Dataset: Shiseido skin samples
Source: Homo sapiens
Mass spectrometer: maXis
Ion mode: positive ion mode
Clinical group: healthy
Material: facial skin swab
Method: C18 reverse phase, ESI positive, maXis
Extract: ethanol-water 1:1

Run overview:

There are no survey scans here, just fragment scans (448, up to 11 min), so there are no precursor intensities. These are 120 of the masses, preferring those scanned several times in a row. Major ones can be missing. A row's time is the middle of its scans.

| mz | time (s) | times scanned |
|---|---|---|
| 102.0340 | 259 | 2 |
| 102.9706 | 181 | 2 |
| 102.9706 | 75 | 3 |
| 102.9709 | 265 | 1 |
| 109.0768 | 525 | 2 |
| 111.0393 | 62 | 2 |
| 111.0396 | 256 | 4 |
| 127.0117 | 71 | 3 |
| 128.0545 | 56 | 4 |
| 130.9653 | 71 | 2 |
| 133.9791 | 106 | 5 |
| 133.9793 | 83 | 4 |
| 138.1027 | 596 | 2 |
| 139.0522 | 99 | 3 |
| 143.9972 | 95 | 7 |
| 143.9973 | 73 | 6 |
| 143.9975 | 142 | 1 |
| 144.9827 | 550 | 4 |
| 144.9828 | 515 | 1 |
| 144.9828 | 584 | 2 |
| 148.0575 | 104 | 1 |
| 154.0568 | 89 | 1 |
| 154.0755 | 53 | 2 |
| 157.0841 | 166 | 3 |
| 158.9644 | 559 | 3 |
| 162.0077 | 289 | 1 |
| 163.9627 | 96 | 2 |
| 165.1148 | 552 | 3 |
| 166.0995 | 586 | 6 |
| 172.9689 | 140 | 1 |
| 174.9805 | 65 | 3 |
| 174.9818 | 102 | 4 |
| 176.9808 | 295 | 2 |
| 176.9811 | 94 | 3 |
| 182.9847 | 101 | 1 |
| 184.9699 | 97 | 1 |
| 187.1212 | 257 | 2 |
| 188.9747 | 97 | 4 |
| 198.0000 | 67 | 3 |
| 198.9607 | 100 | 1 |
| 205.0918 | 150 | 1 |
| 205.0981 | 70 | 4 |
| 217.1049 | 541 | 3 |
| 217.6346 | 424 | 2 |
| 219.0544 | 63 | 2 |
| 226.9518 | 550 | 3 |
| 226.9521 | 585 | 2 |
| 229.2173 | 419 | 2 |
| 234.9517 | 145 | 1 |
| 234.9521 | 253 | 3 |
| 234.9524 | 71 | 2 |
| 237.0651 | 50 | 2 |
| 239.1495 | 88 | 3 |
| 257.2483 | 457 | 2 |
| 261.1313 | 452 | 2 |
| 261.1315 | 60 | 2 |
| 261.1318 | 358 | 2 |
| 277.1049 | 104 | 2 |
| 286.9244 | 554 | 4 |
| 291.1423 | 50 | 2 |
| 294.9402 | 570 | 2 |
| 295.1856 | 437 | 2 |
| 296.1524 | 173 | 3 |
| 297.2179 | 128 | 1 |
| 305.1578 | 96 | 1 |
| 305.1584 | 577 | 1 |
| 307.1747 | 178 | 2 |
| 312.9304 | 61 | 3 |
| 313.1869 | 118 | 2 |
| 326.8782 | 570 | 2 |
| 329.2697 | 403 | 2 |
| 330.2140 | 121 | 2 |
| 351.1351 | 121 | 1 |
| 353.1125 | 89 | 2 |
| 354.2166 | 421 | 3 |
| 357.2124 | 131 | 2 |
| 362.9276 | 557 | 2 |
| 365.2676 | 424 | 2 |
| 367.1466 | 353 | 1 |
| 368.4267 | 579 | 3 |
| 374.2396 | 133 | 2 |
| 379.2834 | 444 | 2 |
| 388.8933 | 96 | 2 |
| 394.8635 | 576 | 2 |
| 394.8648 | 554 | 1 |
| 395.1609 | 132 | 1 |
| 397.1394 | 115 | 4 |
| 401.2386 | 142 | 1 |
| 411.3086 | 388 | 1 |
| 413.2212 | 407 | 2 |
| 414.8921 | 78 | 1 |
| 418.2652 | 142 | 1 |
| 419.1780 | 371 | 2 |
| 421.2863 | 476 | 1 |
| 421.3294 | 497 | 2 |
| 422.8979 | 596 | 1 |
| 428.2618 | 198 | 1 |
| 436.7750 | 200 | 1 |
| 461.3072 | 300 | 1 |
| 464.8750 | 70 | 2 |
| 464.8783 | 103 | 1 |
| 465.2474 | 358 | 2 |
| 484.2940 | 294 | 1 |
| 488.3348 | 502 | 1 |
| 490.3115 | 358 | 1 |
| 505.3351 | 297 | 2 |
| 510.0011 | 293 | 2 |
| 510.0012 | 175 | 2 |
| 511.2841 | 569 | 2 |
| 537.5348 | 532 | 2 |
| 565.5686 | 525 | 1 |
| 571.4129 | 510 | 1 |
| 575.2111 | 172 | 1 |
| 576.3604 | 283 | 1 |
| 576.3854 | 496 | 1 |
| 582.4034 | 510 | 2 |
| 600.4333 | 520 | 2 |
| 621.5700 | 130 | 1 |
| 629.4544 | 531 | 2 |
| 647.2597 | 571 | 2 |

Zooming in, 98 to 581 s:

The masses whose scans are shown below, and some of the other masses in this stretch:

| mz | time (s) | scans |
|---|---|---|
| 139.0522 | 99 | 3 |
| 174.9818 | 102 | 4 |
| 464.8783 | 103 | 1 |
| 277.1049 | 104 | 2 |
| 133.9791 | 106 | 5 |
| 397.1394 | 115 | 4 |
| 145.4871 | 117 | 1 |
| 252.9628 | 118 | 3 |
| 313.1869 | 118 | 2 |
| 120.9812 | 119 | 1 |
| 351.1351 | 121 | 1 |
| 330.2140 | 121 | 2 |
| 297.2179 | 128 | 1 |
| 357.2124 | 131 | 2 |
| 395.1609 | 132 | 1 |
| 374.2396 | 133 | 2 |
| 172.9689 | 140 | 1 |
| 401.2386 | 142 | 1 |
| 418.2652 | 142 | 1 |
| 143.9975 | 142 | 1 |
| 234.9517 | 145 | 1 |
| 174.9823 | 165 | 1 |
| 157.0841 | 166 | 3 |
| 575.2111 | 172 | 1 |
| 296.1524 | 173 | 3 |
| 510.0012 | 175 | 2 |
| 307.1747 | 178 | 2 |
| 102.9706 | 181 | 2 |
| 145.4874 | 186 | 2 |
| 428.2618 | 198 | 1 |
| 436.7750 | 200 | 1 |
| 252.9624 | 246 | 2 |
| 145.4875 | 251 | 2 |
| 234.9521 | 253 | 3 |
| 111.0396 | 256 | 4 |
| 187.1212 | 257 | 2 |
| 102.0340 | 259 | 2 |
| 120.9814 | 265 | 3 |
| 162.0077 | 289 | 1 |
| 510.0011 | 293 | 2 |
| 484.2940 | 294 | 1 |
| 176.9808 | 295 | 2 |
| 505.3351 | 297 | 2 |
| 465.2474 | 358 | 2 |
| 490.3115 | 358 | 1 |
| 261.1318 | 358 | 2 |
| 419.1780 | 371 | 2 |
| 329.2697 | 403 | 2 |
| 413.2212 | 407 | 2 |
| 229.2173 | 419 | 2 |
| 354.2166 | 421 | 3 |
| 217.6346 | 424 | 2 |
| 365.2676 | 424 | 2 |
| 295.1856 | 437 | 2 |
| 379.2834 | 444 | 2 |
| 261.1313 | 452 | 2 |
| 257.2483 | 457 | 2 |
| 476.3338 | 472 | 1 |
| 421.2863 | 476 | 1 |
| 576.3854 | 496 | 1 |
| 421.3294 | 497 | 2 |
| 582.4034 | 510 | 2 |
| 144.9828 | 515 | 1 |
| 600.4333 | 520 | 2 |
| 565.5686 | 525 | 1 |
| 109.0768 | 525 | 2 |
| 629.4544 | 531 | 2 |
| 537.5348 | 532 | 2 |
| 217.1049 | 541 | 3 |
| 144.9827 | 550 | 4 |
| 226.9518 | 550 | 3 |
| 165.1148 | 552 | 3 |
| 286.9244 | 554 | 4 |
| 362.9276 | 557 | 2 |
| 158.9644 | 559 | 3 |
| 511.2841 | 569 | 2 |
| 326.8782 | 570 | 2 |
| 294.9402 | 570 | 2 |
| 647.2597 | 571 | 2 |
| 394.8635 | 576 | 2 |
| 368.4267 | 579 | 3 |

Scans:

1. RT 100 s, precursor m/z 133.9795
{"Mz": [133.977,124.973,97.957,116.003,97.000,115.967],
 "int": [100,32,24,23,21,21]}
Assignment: Likely inorganic or metal-containing ion. A better scan would help confirm this.

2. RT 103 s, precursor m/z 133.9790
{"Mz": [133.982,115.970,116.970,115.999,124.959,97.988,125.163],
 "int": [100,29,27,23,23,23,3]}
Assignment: Likely inorganic or metal-containing ion.

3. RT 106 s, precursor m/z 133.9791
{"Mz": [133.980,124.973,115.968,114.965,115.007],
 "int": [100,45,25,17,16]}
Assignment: Likely inorganic or metal-containing ion. A better scan would help confirm this.

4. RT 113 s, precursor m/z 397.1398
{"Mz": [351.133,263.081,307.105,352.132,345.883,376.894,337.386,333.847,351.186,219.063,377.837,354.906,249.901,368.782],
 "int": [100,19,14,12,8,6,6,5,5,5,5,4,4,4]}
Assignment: Best ion formula, uncertain: C21H21N2O6+.
Peak formulas, by exact mass:
351.133 C20H19N2O4+
263.081 C16H11N2O2+

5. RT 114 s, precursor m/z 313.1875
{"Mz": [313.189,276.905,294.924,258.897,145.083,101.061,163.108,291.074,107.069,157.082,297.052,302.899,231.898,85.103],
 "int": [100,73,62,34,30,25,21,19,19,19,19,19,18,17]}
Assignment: Best ion formula, uncertain: C13H29O8+. A better scan would help confirm this. Much of the strong signal is not assigned to this ion.

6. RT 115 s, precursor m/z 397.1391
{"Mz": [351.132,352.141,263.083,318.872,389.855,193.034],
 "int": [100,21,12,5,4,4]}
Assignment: Losses from the precursor: CH2O2 to 351.132. Tentative formulas, best first: C13H25N4O8S+ 0.08. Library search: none.

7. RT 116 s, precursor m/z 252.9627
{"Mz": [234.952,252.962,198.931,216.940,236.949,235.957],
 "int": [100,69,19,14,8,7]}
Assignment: Likely inorganic or metal-containing ion.

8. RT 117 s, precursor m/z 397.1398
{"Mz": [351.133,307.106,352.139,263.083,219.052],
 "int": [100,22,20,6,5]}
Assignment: Losses from the precursor: CH2O2 to 351.133. Tentative formulas, best first: C21H21N2O6+ 0.82. The first would be C21H20N2O6 as [M+H]+. If C21H21N2O6+: peaks explained: 351.133 C20H19N2O4+, 263.083 C16H11N2O2+. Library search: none.

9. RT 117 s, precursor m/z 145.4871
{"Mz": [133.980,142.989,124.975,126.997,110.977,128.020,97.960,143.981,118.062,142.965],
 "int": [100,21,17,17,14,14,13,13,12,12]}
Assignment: Likely inorganic or metal-containing ion.

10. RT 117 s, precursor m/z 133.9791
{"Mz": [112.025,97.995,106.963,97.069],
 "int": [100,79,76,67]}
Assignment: Likely inorganic or metal-containing ion. A better scan would help confirm this.

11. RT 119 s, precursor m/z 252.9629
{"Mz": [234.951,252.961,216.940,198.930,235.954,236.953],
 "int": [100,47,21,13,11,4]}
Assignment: Likely inorganic or metal-containing ion.

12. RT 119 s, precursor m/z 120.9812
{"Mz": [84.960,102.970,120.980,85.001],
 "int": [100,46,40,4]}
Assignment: Likely inorganic or metal-containing ion. A better scan would help confirm this.

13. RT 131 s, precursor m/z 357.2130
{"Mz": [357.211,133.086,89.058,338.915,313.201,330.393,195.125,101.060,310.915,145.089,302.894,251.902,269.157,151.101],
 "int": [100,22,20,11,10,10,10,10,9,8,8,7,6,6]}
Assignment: Best ion formula, uncertain: C15H33O9+. A better scan would help confirm this.

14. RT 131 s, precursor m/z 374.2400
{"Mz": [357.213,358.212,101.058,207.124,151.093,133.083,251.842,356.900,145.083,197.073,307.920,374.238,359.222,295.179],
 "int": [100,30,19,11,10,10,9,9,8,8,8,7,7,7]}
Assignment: Likely formula C15H32O9 ([M+NH4]+, ion C15H36NO9+). Class: Glycerolipids. A better scan would help confirm this.
Peak formulas, by exact mass:
374.238 C15H36NO9+ precursor
357.213 C15H33O9+
295.179 C13H27O7+
101.058 C5H9O2+
Candidates for C15H32O9 [M+NH4]+, with the chance of each:
0.05 OCCOCCOCCOCCOCC(O)COCCOCCO (in silico)
0.05 1,3-bis[2-[2-(2-hydroxyethoxy)ethoxy]ethoxy]propan-2-ol, OCCOCCOCCOCC(O)COCCOCCOCCO
0.03 OCCOCCOCCOCCOCCOCC(O)COCCO (in silico)
0.87 other

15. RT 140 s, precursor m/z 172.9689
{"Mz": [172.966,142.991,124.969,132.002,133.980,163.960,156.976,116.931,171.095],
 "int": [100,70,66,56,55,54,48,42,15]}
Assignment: Likely inorganic or metal-containing ion. A better scan would help confirm this.

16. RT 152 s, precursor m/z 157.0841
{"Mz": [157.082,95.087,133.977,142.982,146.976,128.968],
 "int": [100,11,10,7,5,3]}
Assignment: Best ion formula, uncertain: C6H14NaO3+. A better scan would help confirm this.

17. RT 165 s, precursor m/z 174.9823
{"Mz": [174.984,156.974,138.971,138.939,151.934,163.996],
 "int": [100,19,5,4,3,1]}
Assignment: Likely inorganic or metal-containing ion. A better scan would help confirm this.

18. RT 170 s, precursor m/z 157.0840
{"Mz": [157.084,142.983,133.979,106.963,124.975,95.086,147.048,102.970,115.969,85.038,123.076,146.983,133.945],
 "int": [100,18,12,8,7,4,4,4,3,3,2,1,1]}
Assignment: Likely inorganic or metal-containing ion.

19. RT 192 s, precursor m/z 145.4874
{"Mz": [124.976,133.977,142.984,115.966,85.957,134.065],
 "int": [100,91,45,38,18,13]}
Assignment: Likely inorganic or metal-containing ion.

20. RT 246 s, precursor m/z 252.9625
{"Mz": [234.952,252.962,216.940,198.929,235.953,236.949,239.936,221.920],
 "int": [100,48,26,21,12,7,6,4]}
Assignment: Likely inorganic or metal-containing ion.

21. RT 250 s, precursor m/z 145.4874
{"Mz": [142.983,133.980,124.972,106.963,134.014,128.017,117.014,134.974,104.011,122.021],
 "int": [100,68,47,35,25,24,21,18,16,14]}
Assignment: Likely inorganic or metal-containing ion.

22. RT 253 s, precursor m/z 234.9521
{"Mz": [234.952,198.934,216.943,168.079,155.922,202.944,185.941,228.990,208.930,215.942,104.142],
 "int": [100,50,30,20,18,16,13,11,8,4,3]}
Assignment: Likely inorganic or metal-containing ion. A better scan would help confirm this.

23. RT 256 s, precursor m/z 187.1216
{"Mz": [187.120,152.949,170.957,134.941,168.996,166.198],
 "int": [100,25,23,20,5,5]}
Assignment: Best ion formula, uncertain: C10H16N2Na+. This ion alone may not settle the call.

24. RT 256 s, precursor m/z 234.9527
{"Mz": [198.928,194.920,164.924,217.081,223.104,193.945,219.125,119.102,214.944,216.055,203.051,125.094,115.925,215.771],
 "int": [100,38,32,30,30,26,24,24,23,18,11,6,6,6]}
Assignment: Likely inorganic or metal-containing ion. A better scan would help confirm this.

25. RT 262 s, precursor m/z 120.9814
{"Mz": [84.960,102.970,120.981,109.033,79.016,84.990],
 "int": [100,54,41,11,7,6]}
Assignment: Likely inorganic or metal-containing ion. A better scan would help confirm this.

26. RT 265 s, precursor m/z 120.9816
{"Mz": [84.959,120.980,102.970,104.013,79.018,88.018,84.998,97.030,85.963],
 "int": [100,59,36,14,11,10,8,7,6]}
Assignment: Likely inorganic or metal-containing ion. A better scan would help confirm this.

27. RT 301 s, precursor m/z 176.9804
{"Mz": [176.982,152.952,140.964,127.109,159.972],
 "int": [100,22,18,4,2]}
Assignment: Likely inorganic or metal-containing ion. A better scan would help confirm this.

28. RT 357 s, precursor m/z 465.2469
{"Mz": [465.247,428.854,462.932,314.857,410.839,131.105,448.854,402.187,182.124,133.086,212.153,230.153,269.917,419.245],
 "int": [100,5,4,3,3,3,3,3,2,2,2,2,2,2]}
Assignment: Best ion formula, uncertain: C20H42NaO8S+. This ion alone may not settle the call.

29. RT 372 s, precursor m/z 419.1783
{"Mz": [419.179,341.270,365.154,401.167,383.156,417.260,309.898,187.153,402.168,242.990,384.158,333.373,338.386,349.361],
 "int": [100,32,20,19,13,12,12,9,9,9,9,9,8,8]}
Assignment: Losses from the precursor: H2O to 401.167, 2 H2O to 383.156. No formula scored well. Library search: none.

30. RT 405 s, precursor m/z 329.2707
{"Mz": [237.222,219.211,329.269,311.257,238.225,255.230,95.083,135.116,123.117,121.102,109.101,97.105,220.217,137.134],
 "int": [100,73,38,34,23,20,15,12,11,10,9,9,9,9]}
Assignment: Likely the lipid MG 16:1 (C19H36O4, [M+H]+).
Peak formulas, by exact mass:
329.269 C19H37O4+ precursor
311.257 C19H35O3+
255.230 C16H31O2+
237.222 C16H29O+
219.211 C16H27+
137.134 C10H17+
135.116 C10H15+
123.117 C9H15+
121.102 C9H13+
109.101 C8H13+

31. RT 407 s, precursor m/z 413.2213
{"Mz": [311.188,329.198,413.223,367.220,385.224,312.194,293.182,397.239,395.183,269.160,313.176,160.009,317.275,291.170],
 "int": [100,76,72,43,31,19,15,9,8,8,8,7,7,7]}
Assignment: Losses from the precursor: CO to 385.224. Tentative formulas, best first: C19H33N4O4S+ 0.13. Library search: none.

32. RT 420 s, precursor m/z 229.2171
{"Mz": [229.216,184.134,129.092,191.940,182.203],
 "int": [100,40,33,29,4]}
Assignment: Composition C14H29O2+; not identified further. A better scan would help confirm this.

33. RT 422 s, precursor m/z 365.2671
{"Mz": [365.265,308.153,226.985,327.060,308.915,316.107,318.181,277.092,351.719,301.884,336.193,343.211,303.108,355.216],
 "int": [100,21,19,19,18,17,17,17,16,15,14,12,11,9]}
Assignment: Best ion formula, uncertain: C20H38NaO4+. This ion alone may not settle the call. Much of the strong signal is not assigned to this ion.

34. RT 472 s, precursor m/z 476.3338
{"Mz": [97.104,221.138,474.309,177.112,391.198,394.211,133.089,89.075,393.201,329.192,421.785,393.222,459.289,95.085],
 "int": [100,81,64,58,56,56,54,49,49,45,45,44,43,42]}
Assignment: No formula scored well. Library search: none.

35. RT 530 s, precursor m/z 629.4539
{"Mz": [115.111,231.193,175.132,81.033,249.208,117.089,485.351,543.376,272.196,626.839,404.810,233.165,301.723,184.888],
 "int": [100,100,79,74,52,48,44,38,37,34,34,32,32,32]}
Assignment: No formula scored well. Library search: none.

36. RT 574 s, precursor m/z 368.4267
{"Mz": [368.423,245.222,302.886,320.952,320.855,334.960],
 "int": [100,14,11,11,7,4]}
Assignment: Best ion formula, uncertain: C25H54N+.

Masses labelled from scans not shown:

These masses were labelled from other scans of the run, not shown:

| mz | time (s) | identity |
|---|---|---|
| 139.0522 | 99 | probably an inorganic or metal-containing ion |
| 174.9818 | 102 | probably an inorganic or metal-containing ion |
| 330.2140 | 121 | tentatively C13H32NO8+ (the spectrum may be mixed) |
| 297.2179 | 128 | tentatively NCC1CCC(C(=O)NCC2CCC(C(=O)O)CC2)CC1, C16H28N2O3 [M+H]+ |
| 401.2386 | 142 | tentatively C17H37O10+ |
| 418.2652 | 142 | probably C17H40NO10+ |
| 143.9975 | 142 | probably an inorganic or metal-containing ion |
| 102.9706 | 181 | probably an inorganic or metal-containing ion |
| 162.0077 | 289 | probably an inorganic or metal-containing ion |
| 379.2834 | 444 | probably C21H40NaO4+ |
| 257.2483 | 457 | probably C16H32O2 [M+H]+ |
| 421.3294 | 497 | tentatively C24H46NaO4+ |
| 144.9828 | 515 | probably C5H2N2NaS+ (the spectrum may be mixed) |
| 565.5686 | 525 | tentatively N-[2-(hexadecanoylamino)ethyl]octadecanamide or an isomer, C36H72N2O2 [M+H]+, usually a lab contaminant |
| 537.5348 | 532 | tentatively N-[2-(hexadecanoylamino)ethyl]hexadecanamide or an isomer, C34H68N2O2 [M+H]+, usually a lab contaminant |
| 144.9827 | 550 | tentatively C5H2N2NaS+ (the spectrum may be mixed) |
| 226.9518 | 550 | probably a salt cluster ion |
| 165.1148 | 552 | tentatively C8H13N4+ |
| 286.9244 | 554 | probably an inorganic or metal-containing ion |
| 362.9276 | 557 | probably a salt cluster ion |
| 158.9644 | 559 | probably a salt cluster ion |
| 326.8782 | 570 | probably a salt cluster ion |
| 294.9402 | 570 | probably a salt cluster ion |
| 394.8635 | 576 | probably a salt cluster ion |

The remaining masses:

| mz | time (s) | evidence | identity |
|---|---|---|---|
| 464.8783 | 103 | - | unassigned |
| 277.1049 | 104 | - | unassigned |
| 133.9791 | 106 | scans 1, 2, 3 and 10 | probably an inorganic or metal-containing ion |
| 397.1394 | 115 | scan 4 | tentatively C21H21N2O6+ |
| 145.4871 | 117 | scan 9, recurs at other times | probably an inorganic or metal-containing ion (perhaps background, or a peak's tail) |
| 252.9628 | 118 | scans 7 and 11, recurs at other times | probably an inorganic or metal-containing ion (perhaps background, or a peak's tail) |
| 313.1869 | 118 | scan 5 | tentatively C13H29O8+ (the spectrum may be mixed) |
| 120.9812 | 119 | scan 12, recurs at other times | probably an inorganic or metal-containing ion (perhaps background, or a peak's tail) |
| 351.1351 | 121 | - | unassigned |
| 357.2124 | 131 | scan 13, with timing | probably [M+H]+ of the molecule that gives 374.2396 (C15H32O9) |
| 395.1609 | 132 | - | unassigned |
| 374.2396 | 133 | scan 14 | probably C15H32O9 [M+NH4]+ |
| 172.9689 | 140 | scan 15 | probably an inorganic or metal-containing ion |
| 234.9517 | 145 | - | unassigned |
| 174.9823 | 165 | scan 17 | probably an inorganic or metal-containing ion |
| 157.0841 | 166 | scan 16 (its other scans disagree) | tentatively C6H14NaO3+ |
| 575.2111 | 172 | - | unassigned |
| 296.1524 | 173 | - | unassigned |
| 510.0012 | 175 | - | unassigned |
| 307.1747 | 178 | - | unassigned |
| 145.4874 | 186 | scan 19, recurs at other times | probably an inorganic or metal-containing ion (perhaps background, or a peak's tail) |
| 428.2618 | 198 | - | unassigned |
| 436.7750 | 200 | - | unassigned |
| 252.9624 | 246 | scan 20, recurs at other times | probably an inorganic or metal-containing ion (perhaps background, or a peak's tail) |
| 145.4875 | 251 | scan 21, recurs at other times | probably an inorganic or metal-containing ion (perhaps background, or a peak's tail) |
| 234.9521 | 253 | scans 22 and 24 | probably an inorganic or metal-containing ion |
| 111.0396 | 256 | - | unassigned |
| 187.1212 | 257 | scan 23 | tentatively C10H16N2Na+ |
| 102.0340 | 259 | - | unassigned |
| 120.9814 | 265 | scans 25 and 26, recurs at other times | probably an inorganic or metal-containing ion (perhaps background, or a peak's tail) |
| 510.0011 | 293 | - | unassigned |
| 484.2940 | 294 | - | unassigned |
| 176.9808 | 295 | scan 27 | probably an inorganic or metal-containing ion |
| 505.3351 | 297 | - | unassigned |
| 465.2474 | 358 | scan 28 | tentatively C20H42NaO8S+ |
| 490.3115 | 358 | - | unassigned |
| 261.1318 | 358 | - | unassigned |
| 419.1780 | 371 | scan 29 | unassigned |
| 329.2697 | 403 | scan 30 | likely MG 16:1, C19H36O4 [M+H]+ |
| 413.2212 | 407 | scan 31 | unassigned |
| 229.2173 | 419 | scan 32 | probably C14H29O2+ |
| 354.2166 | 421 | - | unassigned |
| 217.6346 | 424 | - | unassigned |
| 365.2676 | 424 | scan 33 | tentatively C20H38NaO4+ (the spectrum may be mixed) |
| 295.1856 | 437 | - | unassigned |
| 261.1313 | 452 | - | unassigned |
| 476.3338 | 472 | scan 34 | unassigned |
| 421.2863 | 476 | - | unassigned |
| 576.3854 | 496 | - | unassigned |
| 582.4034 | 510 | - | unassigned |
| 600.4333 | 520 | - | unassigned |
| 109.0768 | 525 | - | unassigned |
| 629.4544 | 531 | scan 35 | unassigned |
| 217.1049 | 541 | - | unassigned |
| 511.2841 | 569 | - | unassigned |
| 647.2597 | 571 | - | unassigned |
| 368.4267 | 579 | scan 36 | tentatively C25H54N+ |

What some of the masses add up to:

- At 133 s, 2 masses probably come from one molecule, C15H32O9: 374.2396 [M+NH4]+ and 357.2124 [M+H]+.